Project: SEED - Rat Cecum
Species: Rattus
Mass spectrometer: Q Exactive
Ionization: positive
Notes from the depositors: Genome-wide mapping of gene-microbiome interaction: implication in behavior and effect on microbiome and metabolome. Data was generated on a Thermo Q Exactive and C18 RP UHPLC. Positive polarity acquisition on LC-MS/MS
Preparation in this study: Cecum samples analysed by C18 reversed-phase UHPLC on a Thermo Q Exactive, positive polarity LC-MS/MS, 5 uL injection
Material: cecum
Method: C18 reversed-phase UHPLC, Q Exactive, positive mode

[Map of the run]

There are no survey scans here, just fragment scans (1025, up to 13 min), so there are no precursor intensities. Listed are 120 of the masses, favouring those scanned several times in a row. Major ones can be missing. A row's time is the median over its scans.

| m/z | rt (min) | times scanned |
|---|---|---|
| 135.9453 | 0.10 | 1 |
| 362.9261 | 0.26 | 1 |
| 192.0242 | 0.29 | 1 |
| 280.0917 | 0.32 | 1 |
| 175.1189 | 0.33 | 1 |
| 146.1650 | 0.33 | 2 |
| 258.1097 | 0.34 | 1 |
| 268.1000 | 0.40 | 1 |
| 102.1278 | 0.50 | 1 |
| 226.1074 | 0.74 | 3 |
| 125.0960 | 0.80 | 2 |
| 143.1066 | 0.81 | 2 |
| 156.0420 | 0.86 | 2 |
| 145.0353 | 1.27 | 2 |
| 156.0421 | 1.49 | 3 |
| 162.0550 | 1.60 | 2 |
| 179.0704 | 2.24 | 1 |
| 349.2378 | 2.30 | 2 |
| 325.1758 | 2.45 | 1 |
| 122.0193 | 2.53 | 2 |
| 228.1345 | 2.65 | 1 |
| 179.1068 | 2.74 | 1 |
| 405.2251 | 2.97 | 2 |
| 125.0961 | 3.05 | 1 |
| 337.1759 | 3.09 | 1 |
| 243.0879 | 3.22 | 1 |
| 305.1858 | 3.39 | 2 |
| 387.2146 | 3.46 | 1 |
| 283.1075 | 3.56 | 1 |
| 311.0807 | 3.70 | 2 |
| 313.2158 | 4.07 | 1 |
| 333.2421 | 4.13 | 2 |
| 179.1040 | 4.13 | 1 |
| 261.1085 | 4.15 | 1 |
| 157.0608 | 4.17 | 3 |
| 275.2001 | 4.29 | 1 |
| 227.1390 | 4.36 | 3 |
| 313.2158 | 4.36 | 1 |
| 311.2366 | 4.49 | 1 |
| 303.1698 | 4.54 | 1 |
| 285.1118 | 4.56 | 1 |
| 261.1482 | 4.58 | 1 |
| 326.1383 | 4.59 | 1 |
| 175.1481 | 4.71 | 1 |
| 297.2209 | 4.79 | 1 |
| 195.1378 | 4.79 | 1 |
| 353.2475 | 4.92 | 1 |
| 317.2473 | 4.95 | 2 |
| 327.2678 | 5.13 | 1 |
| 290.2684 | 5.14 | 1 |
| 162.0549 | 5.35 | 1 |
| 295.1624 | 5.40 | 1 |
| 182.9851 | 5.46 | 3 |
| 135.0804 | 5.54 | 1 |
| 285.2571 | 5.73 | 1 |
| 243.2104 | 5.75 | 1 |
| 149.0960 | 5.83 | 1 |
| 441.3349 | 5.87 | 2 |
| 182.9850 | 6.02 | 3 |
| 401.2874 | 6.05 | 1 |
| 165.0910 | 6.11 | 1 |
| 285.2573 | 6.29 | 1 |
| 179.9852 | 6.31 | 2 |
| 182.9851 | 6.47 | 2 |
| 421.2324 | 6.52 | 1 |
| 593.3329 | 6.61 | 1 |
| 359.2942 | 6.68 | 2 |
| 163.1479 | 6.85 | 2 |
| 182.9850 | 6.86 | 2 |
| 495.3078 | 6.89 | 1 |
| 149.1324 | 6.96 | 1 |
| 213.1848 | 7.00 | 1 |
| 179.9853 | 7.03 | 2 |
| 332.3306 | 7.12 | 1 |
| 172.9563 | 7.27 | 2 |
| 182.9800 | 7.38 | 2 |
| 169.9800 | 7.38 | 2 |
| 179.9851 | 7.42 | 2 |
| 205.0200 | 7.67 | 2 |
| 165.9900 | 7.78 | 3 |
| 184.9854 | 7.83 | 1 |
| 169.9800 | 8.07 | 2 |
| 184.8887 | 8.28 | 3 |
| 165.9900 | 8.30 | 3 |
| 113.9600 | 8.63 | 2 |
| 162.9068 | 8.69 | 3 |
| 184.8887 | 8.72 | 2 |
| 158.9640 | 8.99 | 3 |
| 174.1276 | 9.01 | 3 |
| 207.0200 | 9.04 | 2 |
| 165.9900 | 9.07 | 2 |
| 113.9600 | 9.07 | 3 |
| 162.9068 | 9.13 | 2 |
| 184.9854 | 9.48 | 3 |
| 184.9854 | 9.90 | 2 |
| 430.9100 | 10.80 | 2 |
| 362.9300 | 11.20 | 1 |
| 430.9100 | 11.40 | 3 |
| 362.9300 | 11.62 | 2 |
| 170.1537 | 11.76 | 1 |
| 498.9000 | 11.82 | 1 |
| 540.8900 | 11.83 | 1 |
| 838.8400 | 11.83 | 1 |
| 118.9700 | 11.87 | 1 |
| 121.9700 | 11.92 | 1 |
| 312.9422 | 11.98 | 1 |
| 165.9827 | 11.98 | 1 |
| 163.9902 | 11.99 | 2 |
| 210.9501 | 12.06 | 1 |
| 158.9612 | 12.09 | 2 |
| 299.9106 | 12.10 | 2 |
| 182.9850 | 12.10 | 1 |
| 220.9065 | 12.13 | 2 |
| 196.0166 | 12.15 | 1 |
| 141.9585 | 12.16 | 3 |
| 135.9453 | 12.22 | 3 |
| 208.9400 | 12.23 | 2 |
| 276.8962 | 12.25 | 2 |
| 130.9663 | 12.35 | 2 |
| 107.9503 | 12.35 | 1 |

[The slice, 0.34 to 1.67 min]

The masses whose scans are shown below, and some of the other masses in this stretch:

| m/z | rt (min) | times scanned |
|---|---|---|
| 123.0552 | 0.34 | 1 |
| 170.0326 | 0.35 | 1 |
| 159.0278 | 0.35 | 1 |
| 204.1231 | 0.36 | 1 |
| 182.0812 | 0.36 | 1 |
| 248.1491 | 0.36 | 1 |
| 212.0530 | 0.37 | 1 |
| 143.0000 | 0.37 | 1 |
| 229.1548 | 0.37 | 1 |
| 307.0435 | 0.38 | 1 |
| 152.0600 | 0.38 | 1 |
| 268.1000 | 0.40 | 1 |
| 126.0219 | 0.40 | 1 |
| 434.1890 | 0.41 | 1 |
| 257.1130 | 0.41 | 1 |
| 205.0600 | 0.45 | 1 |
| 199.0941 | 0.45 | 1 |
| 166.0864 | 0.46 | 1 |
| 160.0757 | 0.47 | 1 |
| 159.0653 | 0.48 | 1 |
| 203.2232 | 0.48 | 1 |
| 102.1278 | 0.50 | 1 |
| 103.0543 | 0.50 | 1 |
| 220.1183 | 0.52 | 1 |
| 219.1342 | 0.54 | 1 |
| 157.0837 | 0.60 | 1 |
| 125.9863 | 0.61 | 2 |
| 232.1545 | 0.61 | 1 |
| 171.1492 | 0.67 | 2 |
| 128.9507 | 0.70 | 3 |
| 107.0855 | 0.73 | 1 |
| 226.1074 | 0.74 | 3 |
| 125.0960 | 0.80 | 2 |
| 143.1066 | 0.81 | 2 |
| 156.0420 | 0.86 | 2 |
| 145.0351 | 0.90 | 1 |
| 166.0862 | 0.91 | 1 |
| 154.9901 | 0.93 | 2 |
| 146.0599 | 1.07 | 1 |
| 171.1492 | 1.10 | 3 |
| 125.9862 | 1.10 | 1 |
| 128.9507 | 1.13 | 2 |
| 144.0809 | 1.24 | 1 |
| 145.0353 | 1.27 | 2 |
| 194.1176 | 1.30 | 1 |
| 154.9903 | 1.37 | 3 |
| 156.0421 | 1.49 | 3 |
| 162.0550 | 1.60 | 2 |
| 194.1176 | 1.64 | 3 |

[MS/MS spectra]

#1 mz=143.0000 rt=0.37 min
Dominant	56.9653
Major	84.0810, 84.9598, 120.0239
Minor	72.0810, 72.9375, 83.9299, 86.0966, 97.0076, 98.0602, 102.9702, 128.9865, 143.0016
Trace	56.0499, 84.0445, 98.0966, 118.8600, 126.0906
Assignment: Unassigned.

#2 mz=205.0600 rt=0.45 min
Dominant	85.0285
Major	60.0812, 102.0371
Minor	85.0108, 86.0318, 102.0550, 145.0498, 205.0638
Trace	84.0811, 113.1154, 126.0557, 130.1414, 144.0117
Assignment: Low-mass fragments fit 145.0498 C6H9O4+, 102.0550 C4H8NO2+, 85.0285 C4H5O2+. Possible markers: 85.0285 (the acylcarnitine marker).

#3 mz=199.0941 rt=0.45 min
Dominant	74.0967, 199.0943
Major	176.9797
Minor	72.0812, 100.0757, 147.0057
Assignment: Unknown.

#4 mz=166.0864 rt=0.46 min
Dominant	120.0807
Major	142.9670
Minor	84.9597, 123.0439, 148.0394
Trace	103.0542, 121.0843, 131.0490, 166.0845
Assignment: Likely Phenylalanine, NC(Cc1ccccc1)C(=O)O (C9H11NO2, [M+H]+). This scan alone may not settle the call. Estimated probability 0.79.
Possible structures for C9H11NO2 [M+H]+ (probability):
- 0.79 Phenylalanine, NC(Cc1ccccc1)C(=O)O
- 0.21 something else
Peak assignments:
- m/z 120.0807 C8H10N+ phenylalanine immonium
- m/z 123.0439 C7H7O2+ (C2H5N lost)
- m/z 166.0845 C9H12NO2+ precursor

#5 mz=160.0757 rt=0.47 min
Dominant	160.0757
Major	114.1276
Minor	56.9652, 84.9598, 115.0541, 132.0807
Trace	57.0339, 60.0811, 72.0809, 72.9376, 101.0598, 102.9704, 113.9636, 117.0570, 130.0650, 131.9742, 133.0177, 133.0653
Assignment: Best ion formula, uncertain: C10H10NO+.

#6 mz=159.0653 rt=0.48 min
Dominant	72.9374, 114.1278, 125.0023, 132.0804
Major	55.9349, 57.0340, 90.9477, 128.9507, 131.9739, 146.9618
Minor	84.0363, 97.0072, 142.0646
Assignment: Likely inorganic or metal-containing ion. This scan alone may not settle the call. Estimated probability 0.78.

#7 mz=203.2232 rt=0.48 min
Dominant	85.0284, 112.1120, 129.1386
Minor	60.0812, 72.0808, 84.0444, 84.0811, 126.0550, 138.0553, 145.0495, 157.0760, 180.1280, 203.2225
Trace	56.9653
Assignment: C10H26N4, seen as [M+H]+; assigned to Spermine, NCCCNCCCCNCCCN. Some main peaks are unassigned, so the spectrum may be mixed.

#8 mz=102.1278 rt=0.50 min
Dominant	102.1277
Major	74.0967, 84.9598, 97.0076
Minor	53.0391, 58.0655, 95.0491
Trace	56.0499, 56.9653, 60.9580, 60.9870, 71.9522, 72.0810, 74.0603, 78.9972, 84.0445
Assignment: The ion is C6H16N+.

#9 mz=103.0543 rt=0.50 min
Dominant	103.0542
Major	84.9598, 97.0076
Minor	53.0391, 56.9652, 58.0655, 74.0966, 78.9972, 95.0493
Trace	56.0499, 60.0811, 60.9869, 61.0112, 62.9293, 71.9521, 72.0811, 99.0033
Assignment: The ion is C8H7+. This scan alone may not settle the call.

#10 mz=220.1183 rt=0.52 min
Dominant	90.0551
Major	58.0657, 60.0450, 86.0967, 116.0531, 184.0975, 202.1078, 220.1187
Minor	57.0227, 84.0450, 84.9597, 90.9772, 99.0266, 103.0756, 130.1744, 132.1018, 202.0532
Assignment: Likely formula C9H17NO5 ([M+H]+, ion C9H18NO5+). Estimated probability 0.79.
Possible structures for C9H17NO5 [M+H]+ (probability):
- 0.34 pantothenic acid, CC(C)(CO)C(O)C(=O)NCCC(=O)O
- 0.66 something else
Peak assignments:
- m/z 58.0657 C3H8N+
- m/z 60.0450 C2H6NO+
- m/z 84.0450 C4H6NO+
- m/z 86.0967 C5H12N+
- m/z 90.0551 C3H8NO2+
- m/z 103.0756 C5H11O2+
- m/z 132.1018 C6H14NO2+ (C3H4O3 lost)
- m/z 184.0975 C9H14NO3+ (2 H2O lost)
- m/z 202.1078 C9H16NO4+ (H2O lost)
- m/z 220.1187 C9H18NO5+ precursor

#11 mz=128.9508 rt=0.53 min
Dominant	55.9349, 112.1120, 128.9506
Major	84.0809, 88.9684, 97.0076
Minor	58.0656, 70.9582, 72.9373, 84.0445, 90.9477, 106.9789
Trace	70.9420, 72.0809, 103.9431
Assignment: Likely inorganic or metal-containing ion. Estimated probability 0.80.

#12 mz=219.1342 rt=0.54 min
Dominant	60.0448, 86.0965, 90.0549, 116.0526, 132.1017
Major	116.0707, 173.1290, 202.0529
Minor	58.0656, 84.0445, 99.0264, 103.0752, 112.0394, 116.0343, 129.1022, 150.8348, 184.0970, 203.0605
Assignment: Likely formula C9H18N2O4 ([M+H]+, ion C9H19N2O4+). Estimated probability 0.97. Class: Carboxylic acids and derivatives.
Peak assignments:
- m/z 58.0656 C3H8N+
- m/z 60.0448 C2H6NO+
- m/z 84.0445 C4H6NO+
- m/z 86.0965 C5H12N+
- m/z 90.0549 C3H8NO2+
- m/z 103.0752 C5H11O2+
- m/z 112.0394 C5H6NO2+
- m/z 116.0343 C4H6NO3+
- m/z 116.0707 C5H10NO2+
- m/z 129.1022 C6H13N2O+ (C3H6O3 lost)
- m/z 132.1017 C6H14NO2+ (C3H5NO2 lost)
- m/z 173.1290 C8H17N2O2+ (CH2O2 lost)
- m/z 184.0970 C9H14NO3+ (H2O + NH3 lost)

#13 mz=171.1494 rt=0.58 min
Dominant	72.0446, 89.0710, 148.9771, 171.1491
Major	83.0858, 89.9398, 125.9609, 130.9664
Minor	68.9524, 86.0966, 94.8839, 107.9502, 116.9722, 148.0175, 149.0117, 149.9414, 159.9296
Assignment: Best ion formula, uncertain: C9H19N2O+.

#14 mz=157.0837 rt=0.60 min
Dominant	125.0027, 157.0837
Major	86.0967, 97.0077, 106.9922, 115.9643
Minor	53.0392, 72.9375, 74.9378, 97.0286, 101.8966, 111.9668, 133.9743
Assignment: Low-mass fragments fit 97.0286 C5H5O2+.

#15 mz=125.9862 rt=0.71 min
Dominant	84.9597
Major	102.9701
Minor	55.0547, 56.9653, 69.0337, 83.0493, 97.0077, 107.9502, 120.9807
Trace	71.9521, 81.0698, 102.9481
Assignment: Likely calcium adduct ion: CaC3H4NO2+. Estimated probability 0.65.

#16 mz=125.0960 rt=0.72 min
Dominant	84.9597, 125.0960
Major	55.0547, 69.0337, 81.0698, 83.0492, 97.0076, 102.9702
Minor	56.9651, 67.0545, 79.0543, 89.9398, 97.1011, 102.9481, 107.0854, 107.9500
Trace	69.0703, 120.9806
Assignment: Likely formula C8H12O ([M+H]+, ion C8H13O+).

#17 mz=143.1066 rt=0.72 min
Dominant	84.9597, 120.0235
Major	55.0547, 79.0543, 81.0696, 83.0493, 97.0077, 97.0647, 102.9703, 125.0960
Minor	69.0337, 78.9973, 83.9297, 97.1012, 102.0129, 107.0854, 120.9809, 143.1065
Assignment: Best ion formula, uncertain: C8H15O2+. Some main peaks are unassigned, so the spectrum may be mixed.

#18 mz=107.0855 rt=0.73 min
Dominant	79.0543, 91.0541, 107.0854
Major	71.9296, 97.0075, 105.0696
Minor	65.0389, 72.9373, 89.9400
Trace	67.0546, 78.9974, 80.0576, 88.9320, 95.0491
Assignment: Elutes with scan 16, and the two masses fit one molecule, C8H12O, as [M+H]+ there and [M+H-H2O]+ here. So this ion is probably C8H11+.
Possible structures for C8H12O [M+H-H2O]+ (probability):
- 0.07 2,5-dimethylcyclohexa-2,4-dien-1-ol, CC1=CC=C(C)C(O)C1
- 0.06 1,5-dimethylcyclohexa-2,4-dien-1-ol, CC1=CC=CC(C)(O)C1
- 0.05 1,4-dimethylcyclohexa-2,4-dien-1-ol, CC1=CCC(C)(O)C=C1
- 0.82 something else
Peak assignments:
- m/z 65.0389 C5H5+ (C3H6 lost)
- m/z 79.0543 C6H7+ (C2H4 lost)
- m/z 91.0541 C7H7+ (CH4 lost)
- m/z 107.0854 C8H11+ precursor

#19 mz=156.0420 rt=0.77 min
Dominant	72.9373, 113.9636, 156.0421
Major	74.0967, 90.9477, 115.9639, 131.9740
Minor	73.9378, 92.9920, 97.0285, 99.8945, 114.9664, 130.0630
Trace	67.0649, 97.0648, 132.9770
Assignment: Low-mass fragments fit 97.0285 C5H5O2+.

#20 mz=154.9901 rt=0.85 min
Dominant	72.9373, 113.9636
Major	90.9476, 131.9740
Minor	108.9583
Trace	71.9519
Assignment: Likely inorganic or metal-containing ion. Estimated probability 0.80.

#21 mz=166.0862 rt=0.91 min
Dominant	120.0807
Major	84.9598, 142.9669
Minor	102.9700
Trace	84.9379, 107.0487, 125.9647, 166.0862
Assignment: Likely Phenylalanine, NC(Cc1ccccc1)C(=O)O (C9H11NO2, [M+H]+). Estimated probability 0.86. Class: Carboxylic acids and derivatives.
Possible structures for C9H11NO2 [M+H]+ (probability):
- 0.86 Phenylalanine, NC(Cc1ccccc1)C(=O)O
- 0.14 something else
Peak assignments:
- m/z 120.0807 C8H10N+ phenylalanine immonium
- m/z 166.0862 C9H12NO2+ precursor

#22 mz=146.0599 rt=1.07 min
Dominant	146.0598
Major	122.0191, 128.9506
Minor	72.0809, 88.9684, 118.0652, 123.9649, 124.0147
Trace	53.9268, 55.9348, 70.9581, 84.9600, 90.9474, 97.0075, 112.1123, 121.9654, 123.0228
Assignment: The ion is C9H8NO+. This scan alone may not settle the call.

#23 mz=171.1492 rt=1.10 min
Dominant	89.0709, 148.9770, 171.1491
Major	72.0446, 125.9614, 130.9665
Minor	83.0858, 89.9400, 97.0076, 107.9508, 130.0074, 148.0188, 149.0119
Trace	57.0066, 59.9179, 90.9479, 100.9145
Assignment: Best ion formula, uncertain: C9H19N2O+.

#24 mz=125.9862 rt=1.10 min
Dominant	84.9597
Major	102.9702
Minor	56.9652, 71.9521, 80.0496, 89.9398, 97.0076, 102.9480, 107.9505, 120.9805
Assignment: Likely calcium adduct ion: CaC3H4NO2+. Estimated probability 0.65.

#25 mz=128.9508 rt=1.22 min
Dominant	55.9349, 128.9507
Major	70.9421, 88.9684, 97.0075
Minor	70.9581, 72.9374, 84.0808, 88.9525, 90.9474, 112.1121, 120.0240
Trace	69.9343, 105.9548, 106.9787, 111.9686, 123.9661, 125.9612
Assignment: Likely inorganic or metal-containing ion. Estimated probability 0.80.

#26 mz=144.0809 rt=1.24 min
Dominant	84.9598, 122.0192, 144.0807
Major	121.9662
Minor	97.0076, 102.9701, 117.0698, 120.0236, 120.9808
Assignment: Likely inorganic or metal-containing ion. This scan alone may not settle the call. Estimated probability 0.78.

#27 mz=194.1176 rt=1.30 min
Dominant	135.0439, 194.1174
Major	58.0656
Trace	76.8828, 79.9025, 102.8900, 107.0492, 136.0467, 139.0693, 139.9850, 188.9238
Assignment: [M]+ of C11H16NO2; best candidate, uncertain: (4-carboxyphenyl)methyl-trimethylazanium, C[N+](C)(C)Cc1ccc(C(=O)O)cc1. Estimated probability 0.57.
Possible structures for C11H16NO2 [M]+ (probability):
- 0.57 (4-carboxyphenyl)methyl-trimethylazanium, C[N+](C)(C)Cc1ccc(C(=O)O)cc1
- 0.06 (3-carboxyphenyl)methyl-trimethylazanium, C[N+](C)(C)Cc1cccc(C(=O)O)c1
- 0.37 something else
Peak assignments:
- m/z 58.0656 C3H8N+
- m/z 107.0492 C7H7O+ (C4H9NO lost)
- m/z 135.0439 C8H7O2+ (C3H9N lost)
- m/z 194.1174 C11H16NO2+ precursor

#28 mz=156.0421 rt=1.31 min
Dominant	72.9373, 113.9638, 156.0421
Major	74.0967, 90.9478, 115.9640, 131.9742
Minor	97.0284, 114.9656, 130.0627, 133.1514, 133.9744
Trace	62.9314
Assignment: Low-mass fragments fit 97.0284 C5H5O2+.

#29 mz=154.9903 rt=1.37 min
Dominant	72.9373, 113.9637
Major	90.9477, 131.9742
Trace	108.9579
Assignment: Likely inorganic or metal-containing ion. Estimated probability 0.80.

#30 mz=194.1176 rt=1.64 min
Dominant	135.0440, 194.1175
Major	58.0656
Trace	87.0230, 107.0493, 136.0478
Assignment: [M]+ of C11H16NO2; best candidate, uncertain: (4-carboxyphenyl)methyl-trimethylazanium, C[N+](C)(C)Cc1ccc(C(=O)O)cc1. Estimated probability 0.58.
Possible structures for C11H16NO2 [M]+ (probability):
- 0.58 (4-carboxyphenyl)methyl-trimethylazanium, C[N+](C)(C)Cc1ccc(C(=O)O)cc1
- 0.06 (3-carboxyphenyl)methyl-trimethylazanium, C[N+](C)(C)Cc1cccc(C(=O)O)c1
- 0.36 something else
Peak assignments:
- m/z 58.0656 C3H8N+
- m/z 135.0440 C8H7O2+ (C3H9N lost)
- m/z 194.1175 C11H16NO2+ precursor

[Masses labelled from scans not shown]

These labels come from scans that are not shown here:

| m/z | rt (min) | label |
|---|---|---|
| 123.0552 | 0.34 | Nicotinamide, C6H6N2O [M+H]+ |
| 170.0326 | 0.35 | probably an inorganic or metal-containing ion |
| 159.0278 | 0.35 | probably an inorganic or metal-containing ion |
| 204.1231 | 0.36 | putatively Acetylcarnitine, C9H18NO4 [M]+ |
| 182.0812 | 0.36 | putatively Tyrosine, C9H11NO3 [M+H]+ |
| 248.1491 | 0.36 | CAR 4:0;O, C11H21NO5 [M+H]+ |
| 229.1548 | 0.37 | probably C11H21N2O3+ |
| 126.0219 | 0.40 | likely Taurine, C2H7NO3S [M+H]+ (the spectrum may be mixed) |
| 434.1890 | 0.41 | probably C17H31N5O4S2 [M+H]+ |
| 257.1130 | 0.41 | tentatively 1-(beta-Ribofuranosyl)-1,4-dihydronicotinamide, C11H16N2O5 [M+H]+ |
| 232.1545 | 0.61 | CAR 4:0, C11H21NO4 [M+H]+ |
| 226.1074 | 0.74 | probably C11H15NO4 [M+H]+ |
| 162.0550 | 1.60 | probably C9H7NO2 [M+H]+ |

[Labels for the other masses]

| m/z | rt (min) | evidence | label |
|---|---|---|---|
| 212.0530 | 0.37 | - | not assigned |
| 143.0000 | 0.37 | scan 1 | not assigned |
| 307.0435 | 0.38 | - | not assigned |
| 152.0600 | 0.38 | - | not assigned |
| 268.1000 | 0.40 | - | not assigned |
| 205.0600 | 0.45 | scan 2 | not assigned |
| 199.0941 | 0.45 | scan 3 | not assigned |
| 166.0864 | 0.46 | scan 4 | likely Phenylalanine, C9H11NO2 [M+H]+ |
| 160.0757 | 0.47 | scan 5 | tentatively C10H10NO+ |
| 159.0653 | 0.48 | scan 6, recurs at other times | probably an inorganic or metal-containing ion (perhaps background, or a peak's tail) |
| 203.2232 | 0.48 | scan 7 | likely Spermine, C10H26N4 [M+H]+ (the spectrum may be mixed) |
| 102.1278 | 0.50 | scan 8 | probably C6H16N+ |
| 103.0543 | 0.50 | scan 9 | probably C8H7+ |
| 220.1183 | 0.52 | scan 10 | probably C9H17NO5 [M+H]+ |
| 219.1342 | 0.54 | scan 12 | probably C9H18N2O4 [M+H]+ |
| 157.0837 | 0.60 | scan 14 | not assigned |
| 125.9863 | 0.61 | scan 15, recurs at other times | probably a calcium adduct ion (perhaps background, or a peak's tail) |
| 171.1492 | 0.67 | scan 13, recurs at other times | tentatively C9H19N2O+ (perhaps background, or a peak's tail) |
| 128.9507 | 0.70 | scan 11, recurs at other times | probably an inorganic or metal-containing ion (perhaps background, or a peak's tail) |
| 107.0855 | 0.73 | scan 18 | C8H11+ |
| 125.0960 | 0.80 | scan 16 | probably C8H12O [M+H]+ |
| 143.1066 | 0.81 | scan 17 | tentatively C8H15O2+ (the spectrum may be mixed) |
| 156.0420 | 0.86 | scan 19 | not assigned |
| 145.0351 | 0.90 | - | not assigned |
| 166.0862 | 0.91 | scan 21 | likely Phenylalanine, C9H11NO2 [M+H]+ |
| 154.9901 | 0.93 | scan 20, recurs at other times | probably an inorganic or metal-containing ion (perhaps background, or a peak's tail) |
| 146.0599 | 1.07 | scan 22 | probably C9H8NO+ |
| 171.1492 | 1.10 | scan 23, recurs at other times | tentatively C9H19N2O+ (perhaps background, or a peak's tail) |
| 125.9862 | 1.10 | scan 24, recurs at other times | probably a calcium adduct ion (perhaps background, or a peak's tail) |
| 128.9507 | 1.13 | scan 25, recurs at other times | probably an inorganic or metal-containing ion (perhaps background, or a peak's tail) |
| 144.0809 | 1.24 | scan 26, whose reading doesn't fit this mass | not assigned |
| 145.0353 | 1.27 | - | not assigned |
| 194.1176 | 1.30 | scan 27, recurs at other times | tentatively (4-carboxyphenyl)methyl-trimethylazanium, C11H16NO2 [M]+, usually a lab contaminant (perhaps background, or a peak's tail) |
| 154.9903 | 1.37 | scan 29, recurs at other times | probably an inorganic or metal-containing ion (perhaps background, or a peak's tail) |
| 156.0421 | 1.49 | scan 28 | not assigned |
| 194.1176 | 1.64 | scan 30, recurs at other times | tentatively (4-carboxyphenyl)methyl-trimethylazanium, C11H16NO2 [M]+, usually a lab contaminant (perhaps background, or a peak's tail) |